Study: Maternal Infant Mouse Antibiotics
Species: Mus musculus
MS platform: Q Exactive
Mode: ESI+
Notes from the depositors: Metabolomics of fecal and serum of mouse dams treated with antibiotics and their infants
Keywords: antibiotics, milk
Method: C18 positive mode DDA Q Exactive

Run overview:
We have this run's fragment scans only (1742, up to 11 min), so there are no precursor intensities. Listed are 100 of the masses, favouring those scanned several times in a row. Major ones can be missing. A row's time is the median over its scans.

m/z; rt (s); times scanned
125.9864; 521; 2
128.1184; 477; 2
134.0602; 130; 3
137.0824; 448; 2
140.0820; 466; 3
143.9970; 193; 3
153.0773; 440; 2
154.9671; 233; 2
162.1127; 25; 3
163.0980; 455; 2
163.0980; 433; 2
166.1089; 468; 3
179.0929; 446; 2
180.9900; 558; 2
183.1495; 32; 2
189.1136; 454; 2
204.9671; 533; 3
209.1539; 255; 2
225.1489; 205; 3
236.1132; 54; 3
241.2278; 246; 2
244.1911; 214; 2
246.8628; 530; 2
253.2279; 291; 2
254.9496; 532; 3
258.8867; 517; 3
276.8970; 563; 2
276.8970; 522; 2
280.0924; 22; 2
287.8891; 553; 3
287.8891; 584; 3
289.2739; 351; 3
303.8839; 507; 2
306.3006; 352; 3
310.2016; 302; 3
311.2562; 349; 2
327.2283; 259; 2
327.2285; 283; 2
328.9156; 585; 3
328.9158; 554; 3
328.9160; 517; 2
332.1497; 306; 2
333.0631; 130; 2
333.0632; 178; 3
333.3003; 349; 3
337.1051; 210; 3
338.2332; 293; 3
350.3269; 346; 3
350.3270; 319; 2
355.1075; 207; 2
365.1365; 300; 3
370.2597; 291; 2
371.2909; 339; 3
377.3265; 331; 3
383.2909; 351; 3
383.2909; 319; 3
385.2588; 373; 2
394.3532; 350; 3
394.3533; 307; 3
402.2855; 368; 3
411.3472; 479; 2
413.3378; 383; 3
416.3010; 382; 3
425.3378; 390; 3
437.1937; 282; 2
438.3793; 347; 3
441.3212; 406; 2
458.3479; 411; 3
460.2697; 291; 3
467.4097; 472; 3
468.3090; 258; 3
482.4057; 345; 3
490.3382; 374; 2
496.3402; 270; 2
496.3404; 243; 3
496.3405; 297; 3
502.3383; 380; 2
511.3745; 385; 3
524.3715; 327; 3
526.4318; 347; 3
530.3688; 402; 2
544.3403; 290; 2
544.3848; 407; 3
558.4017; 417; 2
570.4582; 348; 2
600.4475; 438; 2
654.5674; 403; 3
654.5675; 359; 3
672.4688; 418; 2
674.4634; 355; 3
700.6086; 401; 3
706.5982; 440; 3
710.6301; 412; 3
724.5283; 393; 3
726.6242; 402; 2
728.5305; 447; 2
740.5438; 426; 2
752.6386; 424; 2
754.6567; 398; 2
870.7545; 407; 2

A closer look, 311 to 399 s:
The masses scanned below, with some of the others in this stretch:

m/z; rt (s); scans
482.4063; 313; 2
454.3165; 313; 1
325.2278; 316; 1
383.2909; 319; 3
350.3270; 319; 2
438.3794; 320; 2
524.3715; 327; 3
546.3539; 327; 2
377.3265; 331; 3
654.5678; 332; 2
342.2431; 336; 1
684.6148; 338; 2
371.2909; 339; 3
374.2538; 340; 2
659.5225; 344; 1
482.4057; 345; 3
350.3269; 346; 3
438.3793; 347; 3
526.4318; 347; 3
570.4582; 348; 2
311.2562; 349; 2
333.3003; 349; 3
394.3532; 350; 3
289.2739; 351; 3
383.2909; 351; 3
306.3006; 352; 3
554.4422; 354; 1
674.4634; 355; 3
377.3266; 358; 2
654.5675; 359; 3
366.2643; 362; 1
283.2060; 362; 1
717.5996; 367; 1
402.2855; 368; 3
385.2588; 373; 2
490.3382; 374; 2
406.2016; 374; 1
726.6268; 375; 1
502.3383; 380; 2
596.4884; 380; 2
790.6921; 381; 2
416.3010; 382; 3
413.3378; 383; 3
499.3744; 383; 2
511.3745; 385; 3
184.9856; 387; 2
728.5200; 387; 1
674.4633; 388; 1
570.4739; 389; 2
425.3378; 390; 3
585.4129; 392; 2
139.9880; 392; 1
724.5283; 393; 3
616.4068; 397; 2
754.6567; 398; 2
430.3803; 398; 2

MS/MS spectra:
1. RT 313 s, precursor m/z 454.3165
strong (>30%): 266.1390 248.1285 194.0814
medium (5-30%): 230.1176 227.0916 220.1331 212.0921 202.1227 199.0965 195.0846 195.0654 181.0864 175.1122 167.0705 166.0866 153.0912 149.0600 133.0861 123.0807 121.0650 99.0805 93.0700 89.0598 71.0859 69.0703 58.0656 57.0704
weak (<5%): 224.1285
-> Tentative composition C25H44NO6+. This spectrum alone may not be enough to confirm it. Estimated probability 0.56.

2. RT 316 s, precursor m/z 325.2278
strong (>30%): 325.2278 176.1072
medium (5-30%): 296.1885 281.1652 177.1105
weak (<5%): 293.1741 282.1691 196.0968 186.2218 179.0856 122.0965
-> Fragment formulas: 281.1652 C18H21N2O+, 176.1072 C11H14NO+. Composition C21H29N2O+; not identified further. Estimated probability 1.00. Class: Benzene and substituted derivatives.

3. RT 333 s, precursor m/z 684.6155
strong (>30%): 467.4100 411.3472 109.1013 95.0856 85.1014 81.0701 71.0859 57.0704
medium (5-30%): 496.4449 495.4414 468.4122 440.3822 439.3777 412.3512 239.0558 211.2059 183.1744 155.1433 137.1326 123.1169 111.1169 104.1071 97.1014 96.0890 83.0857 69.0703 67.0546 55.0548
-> Assigned ions: 95.0856 C7H11+, 57.0704 C4H9+. Composition C41H82NO6+; not identified further. Estimated probability 1.00. Class: Glycerolipids.

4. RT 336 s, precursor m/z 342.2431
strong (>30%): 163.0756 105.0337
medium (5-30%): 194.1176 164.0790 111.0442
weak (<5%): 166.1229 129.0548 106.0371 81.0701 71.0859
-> Assigned product ions: 194.1176 C11H16NO2+, 163.0756 C10H11O2+, 111.0442 C6H7O2+, 105.0337 C7H5O+. Tentative composition C22H32NO2+. Estimated probability 0.88.

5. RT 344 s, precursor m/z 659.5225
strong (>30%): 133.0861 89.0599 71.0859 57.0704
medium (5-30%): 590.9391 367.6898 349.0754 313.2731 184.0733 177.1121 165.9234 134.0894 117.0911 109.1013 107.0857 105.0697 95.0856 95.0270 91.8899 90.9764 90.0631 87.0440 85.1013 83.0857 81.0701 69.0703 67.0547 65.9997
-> Tentative composition C39H72NaO6+.

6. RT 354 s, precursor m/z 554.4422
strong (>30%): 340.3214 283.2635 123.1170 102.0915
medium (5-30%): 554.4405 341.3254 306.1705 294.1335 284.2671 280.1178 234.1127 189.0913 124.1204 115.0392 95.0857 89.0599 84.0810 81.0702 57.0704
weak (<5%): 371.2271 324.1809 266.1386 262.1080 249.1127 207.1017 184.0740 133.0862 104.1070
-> Assigned product ions: 340.3214 C21H42NO2+, 283.2635 C18H35O2+, 102.0915 C5H12NO+. Composition C32H60NO6+; not identified further. Estimated probability 0.96. Class: Fatty Acyls.

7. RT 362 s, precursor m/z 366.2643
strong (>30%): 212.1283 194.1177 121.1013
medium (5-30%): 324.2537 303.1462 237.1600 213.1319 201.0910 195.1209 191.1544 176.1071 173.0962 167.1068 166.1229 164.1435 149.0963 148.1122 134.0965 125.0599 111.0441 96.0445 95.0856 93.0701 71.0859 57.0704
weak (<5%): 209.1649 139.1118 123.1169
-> Assigned ions: 212.1283 C11H18NO3+, 201.0910 C13H13O2+, 194.1177 C11H16NO2+, 176.1071 C11H14NO+, 167.1068 C10H15O2+, 121.1013 C9H13+. Composition C21H36NO4+; not identified further. Estimated probability 0.97.

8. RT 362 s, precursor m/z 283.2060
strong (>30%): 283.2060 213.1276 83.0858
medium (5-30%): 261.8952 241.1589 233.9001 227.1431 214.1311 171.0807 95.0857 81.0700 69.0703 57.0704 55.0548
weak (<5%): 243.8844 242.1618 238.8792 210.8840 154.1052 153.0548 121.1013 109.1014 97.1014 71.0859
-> Composition C20H27O+; not identified further. Estimated probability 1.00.
Ranked candidates for C20H26O [M+H]+: CC(C)=CCCc1c(C)ccc2cc(C(C)C)c(O)cc12: 0.08; 5,5,9-trimethyl-3-propan-2-yl-7,8-dihydro-6H-anthracen-2-ol, Cc1c2c(cc3cc(C(C)C)c(O)cc13)C(C)(C)CCC2: 0.07; something else: 0.85

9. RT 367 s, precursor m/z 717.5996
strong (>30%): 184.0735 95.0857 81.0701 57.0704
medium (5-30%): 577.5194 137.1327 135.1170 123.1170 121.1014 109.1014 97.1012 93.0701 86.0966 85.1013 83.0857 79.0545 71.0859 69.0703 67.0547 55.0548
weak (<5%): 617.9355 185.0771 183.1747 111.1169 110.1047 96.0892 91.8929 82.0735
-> Fragments with one fitting formula: 109.1014 C8H13+, 95.0857 C7H11+, 81.0701 C6H9+, 71.0859 C5H11+, 57.0704 C4H9+. No confident formula. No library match.

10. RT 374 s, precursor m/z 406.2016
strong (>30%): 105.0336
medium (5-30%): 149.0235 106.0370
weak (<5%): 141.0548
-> Peaks explained: 149.0235 C8H5O3+, 105.0336 C7H5O+. C25H28NO4+ fits the precursor's mass; [M+H]+ of C25H27NO4. Structure not assigned.

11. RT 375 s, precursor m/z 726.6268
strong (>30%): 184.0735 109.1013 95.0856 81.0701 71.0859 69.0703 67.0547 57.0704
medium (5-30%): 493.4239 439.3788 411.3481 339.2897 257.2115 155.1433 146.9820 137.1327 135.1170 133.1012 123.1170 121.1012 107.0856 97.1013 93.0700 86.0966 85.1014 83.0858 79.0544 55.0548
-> Fragments with one fitting formula: 109.1013 C8H13+, 95.0856 C7H11+, 81.0701 C6H9+, 71.0859 C5H11+, 57.0704 C4H9+. No confident formula. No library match.

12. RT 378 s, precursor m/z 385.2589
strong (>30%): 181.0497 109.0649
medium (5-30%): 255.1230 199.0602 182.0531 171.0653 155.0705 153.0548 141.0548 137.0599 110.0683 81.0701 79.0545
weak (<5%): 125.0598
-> Assigned product ions: 255.1230 C13H19O5+, 199.0602 C9H11O5+, 181.0497 C9H9O4+, 153.0548 C8H9O3+, 137.0599 C8H9O2+, 109.0649 C7H9O+. C21H37O6+; most likely C21H36O6 as [M+H]+. No structure assigned. Estimated probability 0.97.
Ranked candidates for C21H36O6 [M+H]+: tributyl cyclohexane-1,2,3-tricarboxylate, CCCCOC(=O)C1CCCC(C(=O)OCCCC)C1C(=O)OCCCC: 0.22; tributyl cyclohexane-1,2,4-tricarboxylate, CCCCOC(=O)C1CCC(C(=O)OCCCC)C(C(=O)OCCCC)C1: 0.15; tris(2-methylpropyl) cyclohexane-1,2,3-tricarboxylate, CC(C)COC(=O)C1CCCC(C(=O)OCC(C)C)C1C(=O)OCC(C)C: 0.09; tributyl cyclohexane-1,3,5-tricarboxylate, CCCCOC(=O)C1CC(C(=O)OCCCC)CC(C(=O)OCCCC)C1: 0.06; tris(2-methylpropyl) cyclohexane-1,2,4-tricarboxylate, CC(C)COC(=O)C1CCC(C(=O)OCC(C)C)C(C(=O)OCC(C)C)C1: 0.06; something else: 0.42

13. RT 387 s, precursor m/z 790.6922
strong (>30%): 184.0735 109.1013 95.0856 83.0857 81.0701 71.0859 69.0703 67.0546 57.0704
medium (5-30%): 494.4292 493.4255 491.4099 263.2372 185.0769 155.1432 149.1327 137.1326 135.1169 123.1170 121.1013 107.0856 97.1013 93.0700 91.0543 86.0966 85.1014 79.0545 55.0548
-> Fragments with one fitting formula: 109.1013 C8H13+, 95.0856 C7H11+, 81.0701 C6H9+, 67.0546 C5H7+, 57.0704 C4H9+. No confident formula. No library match.

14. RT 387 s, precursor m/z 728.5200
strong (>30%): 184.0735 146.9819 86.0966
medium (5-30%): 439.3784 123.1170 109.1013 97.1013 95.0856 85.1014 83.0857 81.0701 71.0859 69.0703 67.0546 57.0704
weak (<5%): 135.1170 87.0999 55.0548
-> Fragment formulas: 146.9819 C2H5NaO4P+, 95.0856 C7H11+, 86.0966 C5H12N+, 81.0701 C6H9+, 71.0859 C5H11+, 57.0704 C4H9+. Tentative composition C38H76NNaO8P+. Estimated probability 0.57.

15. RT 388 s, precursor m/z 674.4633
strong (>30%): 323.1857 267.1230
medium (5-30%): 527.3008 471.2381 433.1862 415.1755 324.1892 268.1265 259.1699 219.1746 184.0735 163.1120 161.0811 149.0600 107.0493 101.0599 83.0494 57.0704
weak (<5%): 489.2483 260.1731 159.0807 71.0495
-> Fragment formulas: 323.1857 C18H27O5+, 267.1230 C14H19O5+, 163.1120 C11H15O+. Likely CC(C)(C)c1cc(CCC(=O)OCC(CO)(CO)COC(=O)CCc2cc(C(C)(C)C)c(O)c(C(C)(C)C)c2)cc(C(C)(C)C)c1O (C39H60O8, [M+NH4]+). Estimated probability 0.75. Class: Benzene and substituted derivatives.
Ranked candidates for C39H60O8 [M+NH4]+: CC(C)(C)c1cc(CCC(=O)OCC(CO)(CO)COC(=O)CCc2cc(C(C)(C)C)c(O)c(C(C)(C)C)c2)cc(C(C)(C)C)c1O: 0.75; something else: 0.25

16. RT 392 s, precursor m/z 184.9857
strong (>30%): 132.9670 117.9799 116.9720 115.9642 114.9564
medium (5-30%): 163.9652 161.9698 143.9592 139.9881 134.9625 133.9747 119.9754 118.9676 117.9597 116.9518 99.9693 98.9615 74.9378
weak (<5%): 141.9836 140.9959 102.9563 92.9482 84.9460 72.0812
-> Reads as inorganic or metal-containing ion. Estimated probability 0.80.

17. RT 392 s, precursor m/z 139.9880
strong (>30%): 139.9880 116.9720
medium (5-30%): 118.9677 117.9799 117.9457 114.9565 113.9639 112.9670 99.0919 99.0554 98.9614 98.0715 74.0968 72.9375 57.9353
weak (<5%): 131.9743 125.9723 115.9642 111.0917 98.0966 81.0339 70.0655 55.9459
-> Reads as inorganic or metal-containing ion. Estimated probability 0.80.

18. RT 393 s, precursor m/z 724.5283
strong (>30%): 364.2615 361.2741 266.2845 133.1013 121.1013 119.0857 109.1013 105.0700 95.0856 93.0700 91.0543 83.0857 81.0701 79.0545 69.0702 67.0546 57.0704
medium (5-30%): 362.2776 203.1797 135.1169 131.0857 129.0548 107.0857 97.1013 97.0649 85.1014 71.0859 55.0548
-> Fragment formulas: 364.2615 C18H39NO4P+, 361.2741 C23H37O3+, 95.0856 C7H11+, 93.0700 C7H9+, 81.0701 C6H9+, 67.0546 C5H7+. Composition C41H75NO7P+; not identified further. Estimated probability 1.00. Class: Glycerophospholipids.

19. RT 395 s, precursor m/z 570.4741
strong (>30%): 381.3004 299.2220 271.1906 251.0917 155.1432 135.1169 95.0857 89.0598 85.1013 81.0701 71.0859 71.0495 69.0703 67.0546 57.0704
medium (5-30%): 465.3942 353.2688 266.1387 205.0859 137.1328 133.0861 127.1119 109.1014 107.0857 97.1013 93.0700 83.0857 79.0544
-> Assigned ions: 299.2220 C17H31O4+, 95.0857 C7H11+, 71.0859 C5H11+. Tentative composition C33H64NO6+. Estimated probability 0.59.

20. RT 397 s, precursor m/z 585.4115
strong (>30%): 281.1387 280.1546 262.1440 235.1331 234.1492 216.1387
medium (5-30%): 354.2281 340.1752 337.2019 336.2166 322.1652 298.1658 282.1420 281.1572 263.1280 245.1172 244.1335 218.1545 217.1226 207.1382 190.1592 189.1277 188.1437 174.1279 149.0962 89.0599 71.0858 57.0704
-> Formula candidates: C31H57N2O8+, score 0.76. If C31H57N2O8+: assigned ions: 281.1387 C15H21O5+, 280.1546 C15H22NO4+, 235.1331 C14H19O3+. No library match.

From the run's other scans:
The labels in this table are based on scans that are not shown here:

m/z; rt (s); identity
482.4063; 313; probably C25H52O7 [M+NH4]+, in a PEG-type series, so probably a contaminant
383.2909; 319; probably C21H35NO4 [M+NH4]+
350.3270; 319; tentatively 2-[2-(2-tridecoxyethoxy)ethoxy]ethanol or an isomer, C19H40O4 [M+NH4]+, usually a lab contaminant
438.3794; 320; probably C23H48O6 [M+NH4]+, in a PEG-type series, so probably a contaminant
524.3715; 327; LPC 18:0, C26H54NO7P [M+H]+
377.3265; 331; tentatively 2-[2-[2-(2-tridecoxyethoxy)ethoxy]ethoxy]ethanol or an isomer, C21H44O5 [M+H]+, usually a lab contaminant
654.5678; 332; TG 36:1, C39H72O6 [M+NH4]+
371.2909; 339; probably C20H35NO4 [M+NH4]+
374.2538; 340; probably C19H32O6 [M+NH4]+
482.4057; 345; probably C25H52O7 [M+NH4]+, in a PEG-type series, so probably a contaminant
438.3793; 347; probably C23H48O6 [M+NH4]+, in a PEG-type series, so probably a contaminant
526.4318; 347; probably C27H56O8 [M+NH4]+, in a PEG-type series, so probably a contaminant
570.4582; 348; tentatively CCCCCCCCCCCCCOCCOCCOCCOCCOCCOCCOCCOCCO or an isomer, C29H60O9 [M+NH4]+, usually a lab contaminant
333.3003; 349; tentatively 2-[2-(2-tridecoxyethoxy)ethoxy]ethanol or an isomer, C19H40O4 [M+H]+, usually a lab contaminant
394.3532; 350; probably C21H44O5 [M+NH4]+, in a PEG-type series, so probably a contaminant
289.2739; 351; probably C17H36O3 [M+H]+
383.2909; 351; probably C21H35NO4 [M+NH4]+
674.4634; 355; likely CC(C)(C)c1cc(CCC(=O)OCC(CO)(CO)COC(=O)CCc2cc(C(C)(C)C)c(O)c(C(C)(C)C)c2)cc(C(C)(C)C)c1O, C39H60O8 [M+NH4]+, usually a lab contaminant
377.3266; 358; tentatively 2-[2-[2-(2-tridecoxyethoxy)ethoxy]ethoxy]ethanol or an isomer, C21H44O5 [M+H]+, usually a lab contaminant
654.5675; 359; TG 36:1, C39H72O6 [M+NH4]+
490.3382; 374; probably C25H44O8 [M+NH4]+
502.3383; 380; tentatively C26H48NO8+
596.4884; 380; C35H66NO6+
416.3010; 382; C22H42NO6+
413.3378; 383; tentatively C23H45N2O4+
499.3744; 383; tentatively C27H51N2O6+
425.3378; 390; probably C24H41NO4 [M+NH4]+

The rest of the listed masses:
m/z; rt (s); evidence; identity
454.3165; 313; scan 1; tentatively C25H44NO6+
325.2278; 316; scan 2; C21H29N2O+
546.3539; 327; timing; probably [M+Na]+ of the molecule that gives 524.3715 (LPC 18:0)
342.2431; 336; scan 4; tentatively C22H32NO2+
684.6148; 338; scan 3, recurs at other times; C41H82NO6+ (perhaps background, or a peak's tail)
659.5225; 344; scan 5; tentatively C39H72NaO6+
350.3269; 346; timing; probably [M+NH4]+ of the molecule that gives 333.3003 (tentatively 2-[2-(2-tridecoxyethoxy)ethoxy]ethanol or an isomer), usually a lab contaminant
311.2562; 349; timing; probably [M+Na]+ of the molecule that gives 289.2739 (C17H36O3)
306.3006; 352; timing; probably [M+NH4]+ of the molecule that gives 289.2739 (C17H36O3)
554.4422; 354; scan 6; C32H60NO6+
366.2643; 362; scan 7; C21H36NO4+
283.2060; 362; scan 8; C20H27O+
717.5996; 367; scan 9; unknown
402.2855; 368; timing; probably [M+NH4]+ of the molecule that gives 385.2588 (C21H36O6)
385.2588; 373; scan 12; probably C21H36O6 [M+H]+
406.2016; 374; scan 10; probably C25H27NO4 [M+H]+
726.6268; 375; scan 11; unknown
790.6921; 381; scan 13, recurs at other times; unknown (perhaps background, or a peak's tail)
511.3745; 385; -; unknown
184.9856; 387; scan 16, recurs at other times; probably an inorganic or metal-containing ion (perhaps background, or a peak's tail)
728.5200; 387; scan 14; tentatively C38H76NNaO8P+
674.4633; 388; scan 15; likely CC(C)(C)c1cc(CCC(=O)OCC(CO)(CO)COC(=O)CCc2cc(C(C)(C)C)c(O)c(C(C)(C)C)c2)cc(C(C)(C)C)c1O, C39H60O8 [M+NH4]+, usually a lab contaminant
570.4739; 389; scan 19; tentatively C33H64NO6+
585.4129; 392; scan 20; unknown
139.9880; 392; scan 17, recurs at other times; probably an inorganic or metal-containing ion (perhaps background, or a peak's tail)
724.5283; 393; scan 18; C41H75NO7P+
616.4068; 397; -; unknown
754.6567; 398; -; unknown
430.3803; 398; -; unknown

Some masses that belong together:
- At 327 s, 2 masses probably come from one molecule, LPC 18:0 (C26H54NO7P): 524.3715 [M+H]+ and 546.3539 [M+Na]+.
- At 349 s, 2 masses probably come from one molecule, tentatively 2-[2-(2-tridecoxyethoxy)ethoxy]ethanol or an isomer (C19H40O4), usually a lab contaminant: 333.3003 [M+H]+ and 350.3269 [M+NH4]+.
- At 351 s, 3 masses probably come from one molecule, C17H36O3: 289.2739 [M+H]+, 311.2562 [M+Na]+ and 306.3006 [M+NH4]+.
- At 373 s, 2 masses probably come from one molecule, C21H36O6: 385.2588 [M+H]+ and 402.2855 [M+NH4]+.